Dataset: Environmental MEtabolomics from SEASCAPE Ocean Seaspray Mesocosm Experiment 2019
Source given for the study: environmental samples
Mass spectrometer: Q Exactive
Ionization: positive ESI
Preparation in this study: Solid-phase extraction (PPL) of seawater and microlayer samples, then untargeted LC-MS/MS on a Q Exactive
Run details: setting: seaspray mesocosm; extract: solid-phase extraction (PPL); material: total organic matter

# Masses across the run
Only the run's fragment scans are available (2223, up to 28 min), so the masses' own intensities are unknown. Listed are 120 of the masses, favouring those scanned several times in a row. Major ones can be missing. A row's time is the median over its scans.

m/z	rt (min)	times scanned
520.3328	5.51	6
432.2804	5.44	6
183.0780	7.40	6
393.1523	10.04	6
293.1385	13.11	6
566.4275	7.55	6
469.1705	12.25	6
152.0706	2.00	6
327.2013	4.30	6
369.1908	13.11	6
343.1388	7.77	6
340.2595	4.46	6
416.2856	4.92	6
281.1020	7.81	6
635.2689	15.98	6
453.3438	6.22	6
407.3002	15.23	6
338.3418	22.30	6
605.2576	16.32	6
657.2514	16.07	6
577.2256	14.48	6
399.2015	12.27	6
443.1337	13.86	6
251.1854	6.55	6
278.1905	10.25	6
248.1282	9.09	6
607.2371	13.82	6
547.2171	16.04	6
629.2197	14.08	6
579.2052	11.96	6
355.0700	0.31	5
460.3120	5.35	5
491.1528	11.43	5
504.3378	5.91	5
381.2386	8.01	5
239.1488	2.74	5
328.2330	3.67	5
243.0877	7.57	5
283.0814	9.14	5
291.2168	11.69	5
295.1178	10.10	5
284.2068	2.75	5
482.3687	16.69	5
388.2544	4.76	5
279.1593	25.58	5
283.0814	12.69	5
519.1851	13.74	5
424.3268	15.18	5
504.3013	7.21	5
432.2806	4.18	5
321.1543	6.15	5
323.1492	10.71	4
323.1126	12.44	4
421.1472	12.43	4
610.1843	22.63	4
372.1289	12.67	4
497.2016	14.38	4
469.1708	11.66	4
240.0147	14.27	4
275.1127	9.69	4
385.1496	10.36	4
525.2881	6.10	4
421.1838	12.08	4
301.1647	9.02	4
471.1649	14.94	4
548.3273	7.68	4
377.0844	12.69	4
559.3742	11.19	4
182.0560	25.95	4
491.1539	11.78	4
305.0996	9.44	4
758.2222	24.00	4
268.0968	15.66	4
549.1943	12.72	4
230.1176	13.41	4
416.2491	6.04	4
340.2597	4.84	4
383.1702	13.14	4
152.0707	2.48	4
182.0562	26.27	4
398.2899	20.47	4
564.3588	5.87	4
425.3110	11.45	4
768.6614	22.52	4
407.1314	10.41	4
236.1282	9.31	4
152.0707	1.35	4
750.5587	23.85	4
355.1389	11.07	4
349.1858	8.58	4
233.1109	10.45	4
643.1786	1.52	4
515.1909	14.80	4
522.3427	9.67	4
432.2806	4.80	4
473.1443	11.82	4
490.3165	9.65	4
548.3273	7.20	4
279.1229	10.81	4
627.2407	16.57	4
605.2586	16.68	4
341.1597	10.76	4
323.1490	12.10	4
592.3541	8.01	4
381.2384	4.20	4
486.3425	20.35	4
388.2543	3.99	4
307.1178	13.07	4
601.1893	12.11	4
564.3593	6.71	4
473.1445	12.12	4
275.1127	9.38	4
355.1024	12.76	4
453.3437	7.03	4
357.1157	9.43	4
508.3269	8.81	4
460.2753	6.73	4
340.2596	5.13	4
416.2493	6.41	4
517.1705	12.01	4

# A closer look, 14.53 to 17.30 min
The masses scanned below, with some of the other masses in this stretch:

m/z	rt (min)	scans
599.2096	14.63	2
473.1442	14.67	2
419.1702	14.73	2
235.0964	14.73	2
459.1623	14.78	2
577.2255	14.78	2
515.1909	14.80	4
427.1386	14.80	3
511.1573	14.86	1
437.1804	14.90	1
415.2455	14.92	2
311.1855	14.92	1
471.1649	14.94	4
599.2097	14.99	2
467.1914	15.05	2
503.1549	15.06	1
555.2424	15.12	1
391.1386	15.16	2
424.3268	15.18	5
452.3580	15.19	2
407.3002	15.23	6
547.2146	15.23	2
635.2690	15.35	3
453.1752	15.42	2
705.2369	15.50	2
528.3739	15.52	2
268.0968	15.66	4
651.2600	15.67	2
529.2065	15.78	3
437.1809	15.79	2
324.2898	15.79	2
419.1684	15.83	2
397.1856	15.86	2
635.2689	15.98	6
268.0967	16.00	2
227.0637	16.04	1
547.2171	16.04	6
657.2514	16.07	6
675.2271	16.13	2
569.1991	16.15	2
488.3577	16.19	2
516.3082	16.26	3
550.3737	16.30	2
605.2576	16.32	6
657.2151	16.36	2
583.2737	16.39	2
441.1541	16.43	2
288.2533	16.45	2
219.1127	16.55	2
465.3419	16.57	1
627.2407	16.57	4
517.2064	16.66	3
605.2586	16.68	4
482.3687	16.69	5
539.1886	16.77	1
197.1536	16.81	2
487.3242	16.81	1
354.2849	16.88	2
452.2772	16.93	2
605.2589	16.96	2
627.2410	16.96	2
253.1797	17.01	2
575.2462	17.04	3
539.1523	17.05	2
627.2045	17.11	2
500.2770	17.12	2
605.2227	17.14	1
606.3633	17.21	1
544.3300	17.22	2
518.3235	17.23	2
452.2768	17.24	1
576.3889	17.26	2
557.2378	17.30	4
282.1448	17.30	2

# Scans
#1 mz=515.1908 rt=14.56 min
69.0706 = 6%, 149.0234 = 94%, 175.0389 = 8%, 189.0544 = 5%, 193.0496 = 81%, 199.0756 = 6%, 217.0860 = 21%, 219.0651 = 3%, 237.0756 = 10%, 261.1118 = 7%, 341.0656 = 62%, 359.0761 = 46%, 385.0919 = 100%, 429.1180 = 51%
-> Tentative composition C27H31O10+. Estimated probability 0.55.
Fragment ions: 69.0706 = C5H9+ | 149.0234 = C8H5O3+ | 175.0389 = C10H7O3+ | 189.0544 = C11H9O3+ | 193.0496 = C10H9O4+ | 199.0756 = C13H11O2+ | 217.0860 = C13H13O3+ | 237.0756 = C12H13O5+ | 261.1118 = C15H17O4+ | 341.0656 = C18H13O7+ | 359.0761 = C18H15O8+ | 385.0919 = C20H17O8+ | 429.1180 = C22H21O9+ (loss of C5H10O)

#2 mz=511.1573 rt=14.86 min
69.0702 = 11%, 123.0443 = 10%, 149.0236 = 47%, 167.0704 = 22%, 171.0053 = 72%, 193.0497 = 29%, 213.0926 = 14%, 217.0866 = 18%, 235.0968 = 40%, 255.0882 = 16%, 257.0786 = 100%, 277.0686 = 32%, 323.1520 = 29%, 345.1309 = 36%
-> Tentative composition C25H28NaO10+. Estimated probability 0.73.
Fragment ions: 69.0702 = C5H9+ | 123.0443 = C7H7O2+ | 149.0236 = C8H5O3+ | 167.0704 = C9H11O3+ | 193.0497 = C10H9O4+ | 217.0866 = C13H13O3+ | 235.0968 = C13H15O4+ | 257.0786 = C13H14NaO4+ | 277.0686 = C12H14NaO6+ | 345.1309 = C17H22NaO6+

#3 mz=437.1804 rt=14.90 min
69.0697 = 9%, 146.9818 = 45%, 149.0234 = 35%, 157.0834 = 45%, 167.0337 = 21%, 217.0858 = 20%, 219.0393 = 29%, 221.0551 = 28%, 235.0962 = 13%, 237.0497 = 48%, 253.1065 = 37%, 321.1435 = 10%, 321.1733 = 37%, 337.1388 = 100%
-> Tentative composition C22H29O9+. A better scan would help confirm this. Some main peaks are unassigned, so the spectrum may be mixed.

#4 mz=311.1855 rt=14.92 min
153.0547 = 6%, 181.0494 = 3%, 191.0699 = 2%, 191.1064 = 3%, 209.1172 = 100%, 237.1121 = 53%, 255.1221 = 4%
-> Ion C17H27O5+, likely [M+H]+ of C17H26O5; structure open. Estimated probability 0.83.
Fragment ions: 153.0547 = C8H9O3+ | 209.1172 = C12H17O3+ | 237.1121 = C13H17O4+ (loss of C4H10O)

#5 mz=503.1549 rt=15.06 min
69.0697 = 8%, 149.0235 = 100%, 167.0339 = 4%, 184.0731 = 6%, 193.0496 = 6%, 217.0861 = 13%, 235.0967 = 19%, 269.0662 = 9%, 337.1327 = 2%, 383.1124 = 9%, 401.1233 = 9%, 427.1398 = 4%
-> Ion C25H27O11+, likely [M+H]+ of C25H26O11; structure open. Estimated probability 0.89.
Fragment ions: 69.0697 = C5H9+ | 149.0235 = C8H5O3+ | 193.0496 = C10H9O4+ | 217.0861 = C13H13O3+ | 235.0967 = C13H15O4+ | 269.0662 = C12H13O7+ | 383.1124 = C21H19O7+ | 401.1233 = C21H21O8+

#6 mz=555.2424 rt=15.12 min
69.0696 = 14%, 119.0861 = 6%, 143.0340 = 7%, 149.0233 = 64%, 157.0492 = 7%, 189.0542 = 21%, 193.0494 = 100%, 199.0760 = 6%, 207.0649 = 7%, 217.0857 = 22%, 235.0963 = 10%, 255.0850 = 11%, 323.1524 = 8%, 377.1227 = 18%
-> Ion C27H39O12+, likely [M+H]+ of C27H38O12; structure open. Estimated probability 0.80.
Fragment ions: 69.0696 = C5H9+ | 119.0861 = C9H11+ | 143.0340 = C6H7O4+ | 149.0233 = C8H5O3+ | 157.0492 = C7H9O4+ | 189.0542 = C11H9O3+ | 193.0494 = C10H9O4+ | 199.0760 = C13H11O2+ | 207.0649 = C11H11O4+ | 217.0857 = C13H13O3+ | 235.0963 = C13H15O4+ | 377.1227 = C19H21O8+

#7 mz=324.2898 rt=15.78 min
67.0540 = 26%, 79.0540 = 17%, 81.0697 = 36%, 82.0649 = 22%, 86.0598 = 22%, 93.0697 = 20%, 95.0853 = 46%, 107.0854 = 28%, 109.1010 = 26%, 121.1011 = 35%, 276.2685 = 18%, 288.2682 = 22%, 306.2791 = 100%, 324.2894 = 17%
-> A weak lead: SPB 20:3;O2, C20H37NO2, [M+H]+. Estimated probability 0.50.
Fragment ions: 67.0540 = C5H7+ | 79.0540 = C6H7+ | 81.0697 = C6H9+ | 82.0649 = C5H8N+ | 86.0598 = C4H8NO+ | 93.0697 = C7H9+ | 95.0853 = C7H11+ | 107.0854 = C8H11+ | 109.1010 = C8H13+ | 121.1011 = C9H13+ | 276.2685 = C19H34N+ (loss of CH4O2) | 288.2682 = C20H34N+ (loss of 2 H2O) | 306.2791 = C20H36NO+ (loss of H2O) | 324.2894 = C20H38NO2+ precursor

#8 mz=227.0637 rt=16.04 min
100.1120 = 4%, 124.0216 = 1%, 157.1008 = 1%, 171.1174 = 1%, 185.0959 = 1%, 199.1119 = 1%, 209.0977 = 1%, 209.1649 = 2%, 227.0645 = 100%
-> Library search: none. No confident formula.

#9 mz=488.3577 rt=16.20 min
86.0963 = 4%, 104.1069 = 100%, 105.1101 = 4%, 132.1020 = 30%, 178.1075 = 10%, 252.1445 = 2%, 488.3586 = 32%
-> [M+H]+ of C26H49NO7; probably CCCCCCC=CCCCCCCCC(=O)OCC(O)COC(OCC[N+](C)(C)C)C(=O)[O-] or a near isomer. Estimated probability 0.77.
Fragment ions: 104.1069 = C5H14NO+ | 132.1020 = C6H14NO2+ | 178.1075 = C7H16NO4+ | 488.3586 = C26H50NO7+ precursor

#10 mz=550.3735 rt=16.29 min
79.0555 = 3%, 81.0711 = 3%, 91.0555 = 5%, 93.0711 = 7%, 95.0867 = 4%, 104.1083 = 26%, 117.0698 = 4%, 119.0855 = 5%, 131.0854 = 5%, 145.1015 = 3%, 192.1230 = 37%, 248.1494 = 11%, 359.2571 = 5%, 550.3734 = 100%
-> Tentative composition C31H52NO7+. Estimated probability 0.76.
Fragment ions: 117.0698 = C9H9+ | 119.0855 = C9H11+ | 131.0854 = C10H11+ | 145.1015 = C11H13+ | 192.1230 = C8H18NO4+ | 248.1494 = C11H22NO5+ | 359.2571 = C23H35O3+ | 550.3734 = C31H52NO7+ precursor

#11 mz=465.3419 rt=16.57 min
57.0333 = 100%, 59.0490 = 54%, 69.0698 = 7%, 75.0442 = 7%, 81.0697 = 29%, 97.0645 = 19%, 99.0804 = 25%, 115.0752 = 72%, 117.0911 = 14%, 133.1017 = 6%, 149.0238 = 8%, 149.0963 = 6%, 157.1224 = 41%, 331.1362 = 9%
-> Ion C24H49O8+, likely [M+H]+ of C24H48O8; structure open. Estimated probability 0.88. Likely class: Organooxygen compounds.
Fragment ions: 57.0333 = C3H5O+ | 59.0490 = C3H7O+ | 69.0698 = C5H9+ | 75.0442 = C3H7O2+ | 81.0697 = C6H9+ | 97.0645 = C6H9O+ | 99.0804 = C6H11O+ | 115.0752 = C6H11O2+ | 117.0911 = C6H13O2+ | 133.1017 = C10H13+ | 149.0238 = C8H5O3+ | 149.0963 = C10H13O+ | 157.1224 = C9H17O2+
Candidates, with the chance of each: C=CCOCC(C)OCC(C)OCC(C)OCC(C)OCC(C)OCC(C)OCC(C)O as [M+H]+ (in silico) (16%) | PPG (8), CC(O)COC(C)COC(C)COC(C)COC(C)COC(C)COC(C)COC(C)CO as [M+H-H2O]+ (10%) | not listed (74%)

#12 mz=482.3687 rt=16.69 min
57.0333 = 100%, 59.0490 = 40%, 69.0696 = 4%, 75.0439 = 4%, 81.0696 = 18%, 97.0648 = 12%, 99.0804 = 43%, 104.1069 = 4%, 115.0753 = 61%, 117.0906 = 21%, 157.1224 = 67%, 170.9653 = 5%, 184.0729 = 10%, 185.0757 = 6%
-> Ion C24H52NO8+, likely [M+NH4]+ of C24H48O8; structure open. Estimated probability 0.87. Likely class: Organooxygen compounds.
Fragment ions: 57.0333 = C3H5O+ | 59.0490 = C3H7O+ | 81.0696 = C6H9+ | 97.0648 = C6H9O+ | 99.0804 = C6H11O+ | 115.0753 = C6H11O2+ | 117.0906 = C6H13O2+ | 157.1224 = C9H17O2+
Candidates for C24H48O8 [M+NH4]+, with the chance of each: C=CCOCC(C)OCC(C)OCC(C)OCC(C)OCC(C)OCC(C)OCC(C)O (in silico) (22%) | not listed (78%)

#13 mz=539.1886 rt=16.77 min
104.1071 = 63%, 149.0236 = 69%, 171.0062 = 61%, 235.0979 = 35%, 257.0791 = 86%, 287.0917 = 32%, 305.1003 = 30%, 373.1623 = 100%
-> Tentative composition C27H32NaO10+. Estimated probability 0.51.
Fragment ions: 149.0236 = C8H5O3+ | 257.0791 = C13H14NaO4+ | 287.0917 = C16H15O5+ | 305.1003 = C14H18NaO6+ | 373.1623 = C19H26NaO6+

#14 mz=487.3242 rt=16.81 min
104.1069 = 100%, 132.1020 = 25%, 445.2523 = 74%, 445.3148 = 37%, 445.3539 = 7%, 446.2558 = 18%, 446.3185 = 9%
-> Composition C24H48NaO8+; not identified further. A better scan would help confirm this.

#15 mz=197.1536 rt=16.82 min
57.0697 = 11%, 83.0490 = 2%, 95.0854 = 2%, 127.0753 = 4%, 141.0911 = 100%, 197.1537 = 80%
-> Composition C12H21O2+; not identified further. Estimated probability 1.00.
Fragment ions: 57.0697 = C4H9+ | 127.0753 = C7H11O2+ (loss of C5H10) | 141.0911 = C8H13O2+ (loss of C4H8) | 197.1537 = C12H21O2+ precursor

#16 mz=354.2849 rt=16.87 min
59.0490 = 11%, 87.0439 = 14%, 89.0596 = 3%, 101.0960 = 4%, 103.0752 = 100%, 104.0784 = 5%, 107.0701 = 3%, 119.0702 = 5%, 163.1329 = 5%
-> Ion C17H40NO6+, likely [M+NH4]+ of C17H36O6; structure open. Estimated probability 0.94. Likely class: Organooxygen compounds.
Fragment ions: 59.0490 = C3H7O+ | 87.0439 = C4H7O2+ | 101.0960 = C6H13O+ | 103.0752 = C5H11O2+ | 119.0702 = C5H11O3+ | 163.1329 = C8H19O3+
Candidates for C17H36O6 [M+NH4]+, with the chance of each: CCCCOCCOCCOCOCCOCCOCCCC (42%) | not listed (58%)

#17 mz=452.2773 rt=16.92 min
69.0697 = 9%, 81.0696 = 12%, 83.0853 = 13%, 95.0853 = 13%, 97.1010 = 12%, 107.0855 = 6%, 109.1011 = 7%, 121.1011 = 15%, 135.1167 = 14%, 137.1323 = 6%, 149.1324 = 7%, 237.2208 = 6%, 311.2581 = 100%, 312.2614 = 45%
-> LPE 16:1, C21H42NO7P, [M+H]+; lysophosphatidylethanolamine by its class-specific fragments.
Fragment ions: 69.0697 = C5H9+ | 81.0696 = C6H9+ | 83.0853 = C6H11+ | 95.0853 = C7H11+ | 97.1010 = C7H13+ | 107.0855 = C8H11+ | 109.1011 = C8H13+ | 121.1011 = C9H13+ | 135.1167 = C10H15+ | 137.1323 = C10H17+ | 149.1324 = C11H17+ | 237.2208 = C16H29O+ | 311.2581 = C19H35O3+

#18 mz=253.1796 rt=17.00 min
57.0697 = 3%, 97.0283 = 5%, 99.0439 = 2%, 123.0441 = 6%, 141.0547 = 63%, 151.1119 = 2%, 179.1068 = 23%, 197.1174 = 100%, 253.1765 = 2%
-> Ion C15H25O3+, likely [M+H]+ of C15H24O3; structure open. Estimated probability 0.95.
Fragment ions: 97.0283 = C5H5O2+ | 123.0441 = C7H7O2+ | 141.0547 = C7H9O3+ | 179.1068 = C11H15O2+ (loss of C4H10O) | 197.1174 = C11H17O3+ (loss of C4H8)
Candidates for C15H24O3 [M+H]+, with the chance of each: 5,7-ditert-butyl-8-oxabicyclo[3.2.1]octane-3,6-dione, CC(C)(C)C1C(=O)C2(C(C)(C)C)CC(=O)CC1O2 (9%) | CC(C)(C)CC(=O)C=CC=CC(=O)OC(C)(C)C (in silico) (4%) | not listed (87%)

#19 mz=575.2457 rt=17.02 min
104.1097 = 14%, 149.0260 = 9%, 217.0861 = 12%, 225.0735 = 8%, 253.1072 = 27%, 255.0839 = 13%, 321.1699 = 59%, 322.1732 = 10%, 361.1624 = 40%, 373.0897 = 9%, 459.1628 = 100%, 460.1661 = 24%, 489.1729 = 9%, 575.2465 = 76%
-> Ion C28H40NaO11+, likely [M+Na]+ of C28H40O11; structure open. Estimated probability 0.95.
Fragment ions: 217.0861 = C13H13O3+ | 225.0735 = C9H14NaO5+ | 253.1072 = C13H17O5+ | 255.0839 = C10H16NaO6+ | 321.1699 = C18H25O5+ | 361.1624 = C18H26NaO6+ | 373.0897 = C17H18NaO8+ | 459.1628 = C22H28NaO9+ | 489.1729 = C23H30NaO10+ (loss of C5H10O) | 575.2465 = C28H40NaO11+ precursor

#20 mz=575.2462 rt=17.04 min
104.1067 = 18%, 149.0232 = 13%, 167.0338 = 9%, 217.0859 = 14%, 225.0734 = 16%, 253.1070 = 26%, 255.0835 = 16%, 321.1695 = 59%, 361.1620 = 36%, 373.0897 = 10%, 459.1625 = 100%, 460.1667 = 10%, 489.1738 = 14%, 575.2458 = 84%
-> Ion C28H40NaO11+, likely [M+Na]+ of C28H40O11; structure open. Estimated probability 0.95.
Fragment ions: 149.0232 = C8H5O3+ | 167.0338 = C8H7O4+ | 217.0859 = C13H13O3+ | 225.0734 = C9H14NaO5+ | 253.1070 = C13H17O5+ | 255.0835 = C10H16NaO6+ | 321.1695 = C18H25O5+ | 361.1620 = C18H26NaO6+ | 373.0897 = C17H18NaO8+ | 459.1625 = C22H28NaO9+ | 489.1738 = C23H30NaO10+ (loss of C5H10O) | 575.2458 = C28H40NaO11+ precursor

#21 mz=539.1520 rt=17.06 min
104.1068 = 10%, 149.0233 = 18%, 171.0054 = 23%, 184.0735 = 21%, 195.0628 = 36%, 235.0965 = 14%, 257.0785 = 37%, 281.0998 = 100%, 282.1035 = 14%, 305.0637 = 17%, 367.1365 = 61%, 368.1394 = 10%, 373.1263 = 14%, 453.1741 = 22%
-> Ion C26H28NaO11+, likely [M+Na]+ of C26H28O11; structure open. Estimated probability 0.85.
Fragment ions: 149.0233 = C8H5O3+ | 195.0628 = C8H12NaO4+ | 235.0965 = C13H15O4+ | 257.0785 = C13H14NaO4+ | 281.0998 = C12H18NaO6+ | 305.0637 = C13H14NaO7+ | 373.1263 = C18H22NaO7+
Candidates for C26H28O11 [M+Na]+, with the chance of each: O=C1OCCOCCOCCOC(=O)c2ccccc2C(=O)OCCOCCOC(=O)c2ccccc21 (in silico) (10%) | not listed (90%)

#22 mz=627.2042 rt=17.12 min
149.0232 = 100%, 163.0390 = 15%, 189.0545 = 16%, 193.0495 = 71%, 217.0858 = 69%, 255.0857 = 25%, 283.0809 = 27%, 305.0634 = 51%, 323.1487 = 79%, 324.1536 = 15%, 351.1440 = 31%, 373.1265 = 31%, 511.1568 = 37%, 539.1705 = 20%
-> Ion C30H36NaO13+, likely [M+Na]+ of C30H36O13; structure open. Estimated probability 0.81.
Fragment ions: 149.0232 = C8H5O3+ | 163.0390 = C9H7O3+ | 189.0545 = C11H9O3+ | 193.0495 = C10H9O4+ | 217.0858 = C13H13O3+ | 255.0857 = C12H15O6+ | 283.0809 = C13H15O7+ | 305.0634 = C13H14NaO7+ | 323.1487 = C17H23O6+ | 351.1440 = C18H23O7+ | 373.1265 = C18H22NaO7+ | 511.1568 = C25H28NaO10+

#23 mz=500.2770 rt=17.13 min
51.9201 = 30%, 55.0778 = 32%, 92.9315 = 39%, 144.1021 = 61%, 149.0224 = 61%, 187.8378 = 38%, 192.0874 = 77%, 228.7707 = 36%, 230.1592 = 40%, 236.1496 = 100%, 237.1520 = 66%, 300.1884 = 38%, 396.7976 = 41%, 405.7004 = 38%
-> Tentative composition C25H43NO7P+. A better scan would help confirm this.

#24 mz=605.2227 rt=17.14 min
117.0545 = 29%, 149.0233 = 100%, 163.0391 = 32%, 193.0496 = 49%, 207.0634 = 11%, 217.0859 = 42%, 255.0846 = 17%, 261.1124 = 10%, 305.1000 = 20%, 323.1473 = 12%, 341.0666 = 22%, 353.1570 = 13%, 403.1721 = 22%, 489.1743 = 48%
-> Comes out with scan 22, and together they fit one molecule, C30H36O13, as [M+Na]+ there and [M+H]+ here. So this ion is probably C30H37O13+.
Fragment ions: 117.0545 = C5H9O3+ | 149.0233 = C8H5O3+ | 163.0391 = C9H7O3+ | 193.0496 = C10H9O4+ | 217.0859 = C13H13O3+ | 261.1124 = C15H17O4+ | 489.1743 = C25H29O10+

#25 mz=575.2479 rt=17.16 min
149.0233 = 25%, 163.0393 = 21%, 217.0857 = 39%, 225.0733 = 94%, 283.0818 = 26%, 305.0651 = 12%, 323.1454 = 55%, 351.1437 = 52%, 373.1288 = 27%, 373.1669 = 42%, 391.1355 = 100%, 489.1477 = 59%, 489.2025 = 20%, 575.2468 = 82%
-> Ion C28H40NaO11+, likely [M+Na]+ of C28H40O11; structure open. A better scan would help confirm this. Estimated probability 0.83.
Fragment ions: 149.0233 = C8H5O3+ | 163.0393 = C9H7O3+ | 217.0857 = C13H13O3+ | 225.0733 = C9H14NaO5+ | 283.0818 = C13H15O7+ | 305.0651 = C15H13O7+ | 323.1454 = C15H24NaO6+ | 351.1437 = C18H23O7+ | 373.1288 = C20H21O7+ | 391.1355 = C18H24NaO8+ | 575.2468 = C28H40NaO11+ precursor

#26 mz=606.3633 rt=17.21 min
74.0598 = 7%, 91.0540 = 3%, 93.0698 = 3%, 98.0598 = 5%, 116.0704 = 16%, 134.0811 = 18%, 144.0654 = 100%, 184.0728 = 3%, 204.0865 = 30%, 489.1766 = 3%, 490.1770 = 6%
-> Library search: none. Tentative formulas, best first: C33H52NO9+ 0.71. Fragments with one fitting formula: 144.0654 C6H10NO3+, 134.0811 C5H12NO3+, 116.0704 C5H10NO2+, 74.0598 C3H8NO+.

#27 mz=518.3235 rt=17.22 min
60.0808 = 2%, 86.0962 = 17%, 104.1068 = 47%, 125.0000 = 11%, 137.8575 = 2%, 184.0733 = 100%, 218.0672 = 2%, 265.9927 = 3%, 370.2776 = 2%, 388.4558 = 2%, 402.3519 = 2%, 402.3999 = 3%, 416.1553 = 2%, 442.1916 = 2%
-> lysophosphatidylcholine; LPC 18:3; C26H48NO7P; [M+H]+.
Fragment ions: 86.0962 = C5H12N+ | 104.1068 = C5H14NO+ | 125.0000 = C2H6O4P+ | 184.0733 = C5H15NO4P+

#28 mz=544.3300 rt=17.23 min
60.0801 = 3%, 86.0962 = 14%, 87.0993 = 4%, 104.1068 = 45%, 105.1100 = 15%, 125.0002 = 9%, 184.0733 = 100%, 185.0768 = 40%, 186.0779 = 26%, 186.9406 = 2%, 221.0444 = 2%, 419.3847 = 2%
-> Tentative composition C28H49NO7P+. What was isolated is the M+2 isotope of that ion. Estimated probability 0.52.

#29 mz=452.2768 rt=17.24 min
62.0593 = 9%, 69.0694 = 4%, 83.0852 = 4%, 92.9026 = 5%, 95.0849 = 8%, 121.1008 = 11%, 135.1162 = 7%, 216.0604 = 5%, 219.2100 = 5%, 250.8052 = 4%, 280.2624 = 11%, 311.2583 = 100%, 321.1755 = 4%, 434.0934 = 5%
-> LPE 16:1, C21H42NO7P, [M+H]+; lysophosphatidylethanolamine by its class-specific fragments.
Fragment ions: 62.0593 = C2H8NO+ | 69.0694 = C5H9+ | 83.0852 = C6H11+ | 95.0849 = C7H11+ | 121.1008 = C9H13+ | 135.1162 = C10H15+ | 219.2100 = C16H27+ | 280.2624 = C18H34NO+ | 311.2583 = C19H35O3+

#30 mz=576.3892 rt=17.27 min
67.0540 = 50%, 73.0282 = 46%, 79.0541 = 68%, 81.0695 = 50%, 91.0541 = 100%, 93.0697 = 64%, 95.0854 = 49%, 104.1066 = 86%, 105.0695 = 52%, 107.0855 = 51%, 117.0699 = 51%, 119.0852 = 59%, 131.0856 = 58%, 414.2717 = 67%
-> Composition C33H54NO7+; not identified further. Estimated probability 0.91.
Fragment ions: 67.0540 = C5H7+ | 73.0282 = C3H5O2+ | 79.0541 = C6H7+ | 81.0695 = C6H9+ | 91.0541 = C7H7+ | 93.0697 = C7H9+ | 95.0854 = C7H11+ | 104.1066 = C5H14NO+ | 105.0695 = C8H9+ | 107.0855 = C8H11+ | 117.0699 = C9H9+ | 119.0852 = C9H11+ | 131.0856 = C10H11+

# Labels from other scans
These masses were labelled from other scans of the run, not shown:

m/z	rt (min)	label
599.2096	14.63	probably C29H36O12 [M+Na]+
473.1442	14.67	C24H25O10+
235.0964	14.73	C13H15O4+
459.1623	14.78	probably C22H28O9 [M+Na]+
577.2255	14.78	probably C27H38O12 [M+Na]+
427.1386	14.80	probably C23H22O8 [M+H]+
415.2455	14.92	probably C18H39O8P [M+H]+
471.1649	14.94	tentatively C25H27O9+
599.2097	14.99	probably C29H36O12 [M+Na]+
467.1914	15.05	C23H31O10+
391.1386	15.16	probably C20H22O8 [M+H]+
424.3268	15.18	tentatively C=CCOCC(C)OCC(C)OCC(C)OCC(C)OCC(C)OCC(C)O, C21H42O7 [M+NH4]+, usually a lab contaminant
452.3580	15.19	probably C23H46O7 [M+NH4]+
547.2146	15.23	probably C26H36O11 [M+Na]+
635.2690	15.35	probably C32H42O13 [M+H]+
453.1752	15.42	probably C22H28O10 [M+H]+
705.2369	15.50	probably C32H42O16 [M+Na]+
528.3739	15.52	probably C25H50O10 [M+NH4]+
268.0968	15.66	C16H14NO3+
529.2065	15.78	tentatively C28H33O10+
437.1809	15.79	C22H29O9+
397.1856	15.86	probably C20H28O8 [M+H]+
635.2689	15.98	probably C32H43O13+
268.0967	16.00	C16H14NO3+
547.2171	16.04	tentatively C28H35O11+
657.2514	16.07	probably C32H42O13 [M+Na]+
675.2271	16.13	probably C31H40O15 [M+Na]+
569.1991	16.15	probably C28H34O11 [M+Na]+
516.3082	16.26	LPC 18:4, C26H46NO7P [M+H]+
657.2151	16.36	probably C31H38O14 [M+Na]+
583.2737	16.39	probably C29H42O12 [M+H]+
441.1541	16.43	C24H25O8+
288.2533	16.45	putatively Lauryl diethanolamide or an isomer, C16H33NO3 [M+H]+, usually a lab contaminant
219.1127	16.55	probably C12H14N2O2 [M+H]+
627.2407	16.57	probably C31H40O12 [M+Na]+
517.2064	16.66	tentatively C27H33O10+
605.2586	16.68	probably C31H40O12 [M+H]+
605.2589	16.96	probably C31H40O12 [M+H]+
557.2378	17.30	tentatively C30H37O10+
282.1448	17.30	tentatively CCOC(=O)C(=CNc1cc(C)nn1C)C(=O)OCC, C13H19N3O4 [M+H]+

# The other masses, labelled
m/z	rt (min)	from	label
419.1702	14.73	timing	probably [M+H-H2O]+ of the molecule that gives 459.1623 (C22H28O9)
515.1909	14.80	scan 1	tentatively C27H31O10+
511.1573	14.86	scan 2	tentatively C25H28NaO10+
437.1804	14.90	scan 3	tentatively C22H29O9+ (the spectrum may be mixed)
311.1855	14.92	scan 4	probably C17H26O5 [M+H]+
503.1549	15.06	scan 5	probably C25H26O11 [M+H]+
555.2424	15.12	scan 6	probably C27H38O12 [M+H]+
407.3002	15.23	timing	probably [M+H]+ of the molecule that gives 424.3268 (tentatively C=CCOCC(C)OCC(C)OCC(C)OCC(C)OCC(C)OCC(C)O), usually a lab contaminant
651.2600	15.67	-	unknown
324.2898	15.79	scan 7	tentatively SPB 20:3;O2, C20H37NO2 [M+H]+
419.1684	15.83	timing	probably [M+Na]+ of the molecule that gives 397.1856 (C20H28O8)
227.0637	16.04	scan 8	unknown
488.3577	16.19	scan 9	likely CCCCCCC=CCCCCCCCC(=O)OCC(O)COC(OCC[N+](C)(C)C)C(=O)[O-] or an isomer, C26H49NO7 [M+H]+
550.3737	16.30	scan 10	tentatively C31H52NO7+
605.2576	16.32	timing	probably [M+Na]+ of the molecule that gives 583.2737 (C29H42O12)
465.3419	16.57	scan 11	probably C24H48O8 [M+H]+
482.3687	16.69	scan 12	probably C24H48O8 [M+NH4]+
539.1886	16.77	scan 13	tentatively C27H32NaO10+
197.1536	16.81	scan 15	C12H21O2+
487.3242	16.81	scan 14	probably C24H48NaO8+
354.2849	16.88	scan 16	probably C17H36O6 [M+NH4]+
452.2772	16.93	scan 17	LPE 16:1, C21H42NO7P [M+H]+
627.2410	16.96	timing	probably [M+Na]+ of the molecule that gives 605.2589 (C31H40O12)
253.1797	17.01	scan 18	probably C15H24O3 [M+H]+
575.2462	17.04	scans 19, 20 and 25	probably C28H40O11 [M+Na]+
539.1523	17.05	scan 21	probably C26H28O11 [M+Na]+
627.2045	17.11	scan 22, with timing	probably [M+Na]+ of the molecule that gives 605.2227 (C30H36O13)
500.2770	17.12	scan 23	tentatively C25H43NO7P+
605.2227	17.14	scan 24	probably C30H36O13 [M+H]+
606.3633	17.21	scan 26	unknown
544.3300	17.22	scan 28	perhaps an isotope peak of C28H49NO7P+
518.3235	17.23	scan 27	LPC 18:3, C26H48NO7P [M+H]+
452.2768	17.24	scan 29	LPE 16:1, C21H42NO7P [M+H]+
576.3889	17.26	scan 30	C33H54NO7+

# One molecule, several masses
- At 14.78 min, 2 masses probably come from one molecule, C22H28O9: 459.1623 [M+Na]+ and 419.1702 [M+H-H2O]+.
- At 15.18 min, 2 masses probably come from one molecule, tentatively C=CCOCC(C)OCC(C)OCC(C)OCC(C)OCC(C)OCC(C)O (C21H42O7), usually a lab contaminant: 424.3268 [M+NH4]+ and 407.3002 [M+H]+.
- At 15.86 min, 2 masses probably come from one molecule, C20H28O8: 397.1856 [M+H]+ and 419.1684 [M+Na]+.
- At 16.39 min, 2 masses probably come from one molecule, C29H42O12: 583.2737 [M+H]+ and 605.2576 [M+Na]+.
- At 16.96 min, 2 masses probably come from one molecule, C31H40O12: 605.2589 [M+H]+ and 627.2410 [M+Na]+.
- At 17.14 min, 2 masses probably come from one molecule, C30H36O13: 605.2227 [M+H]+ and 627.2045 [M+Na]+.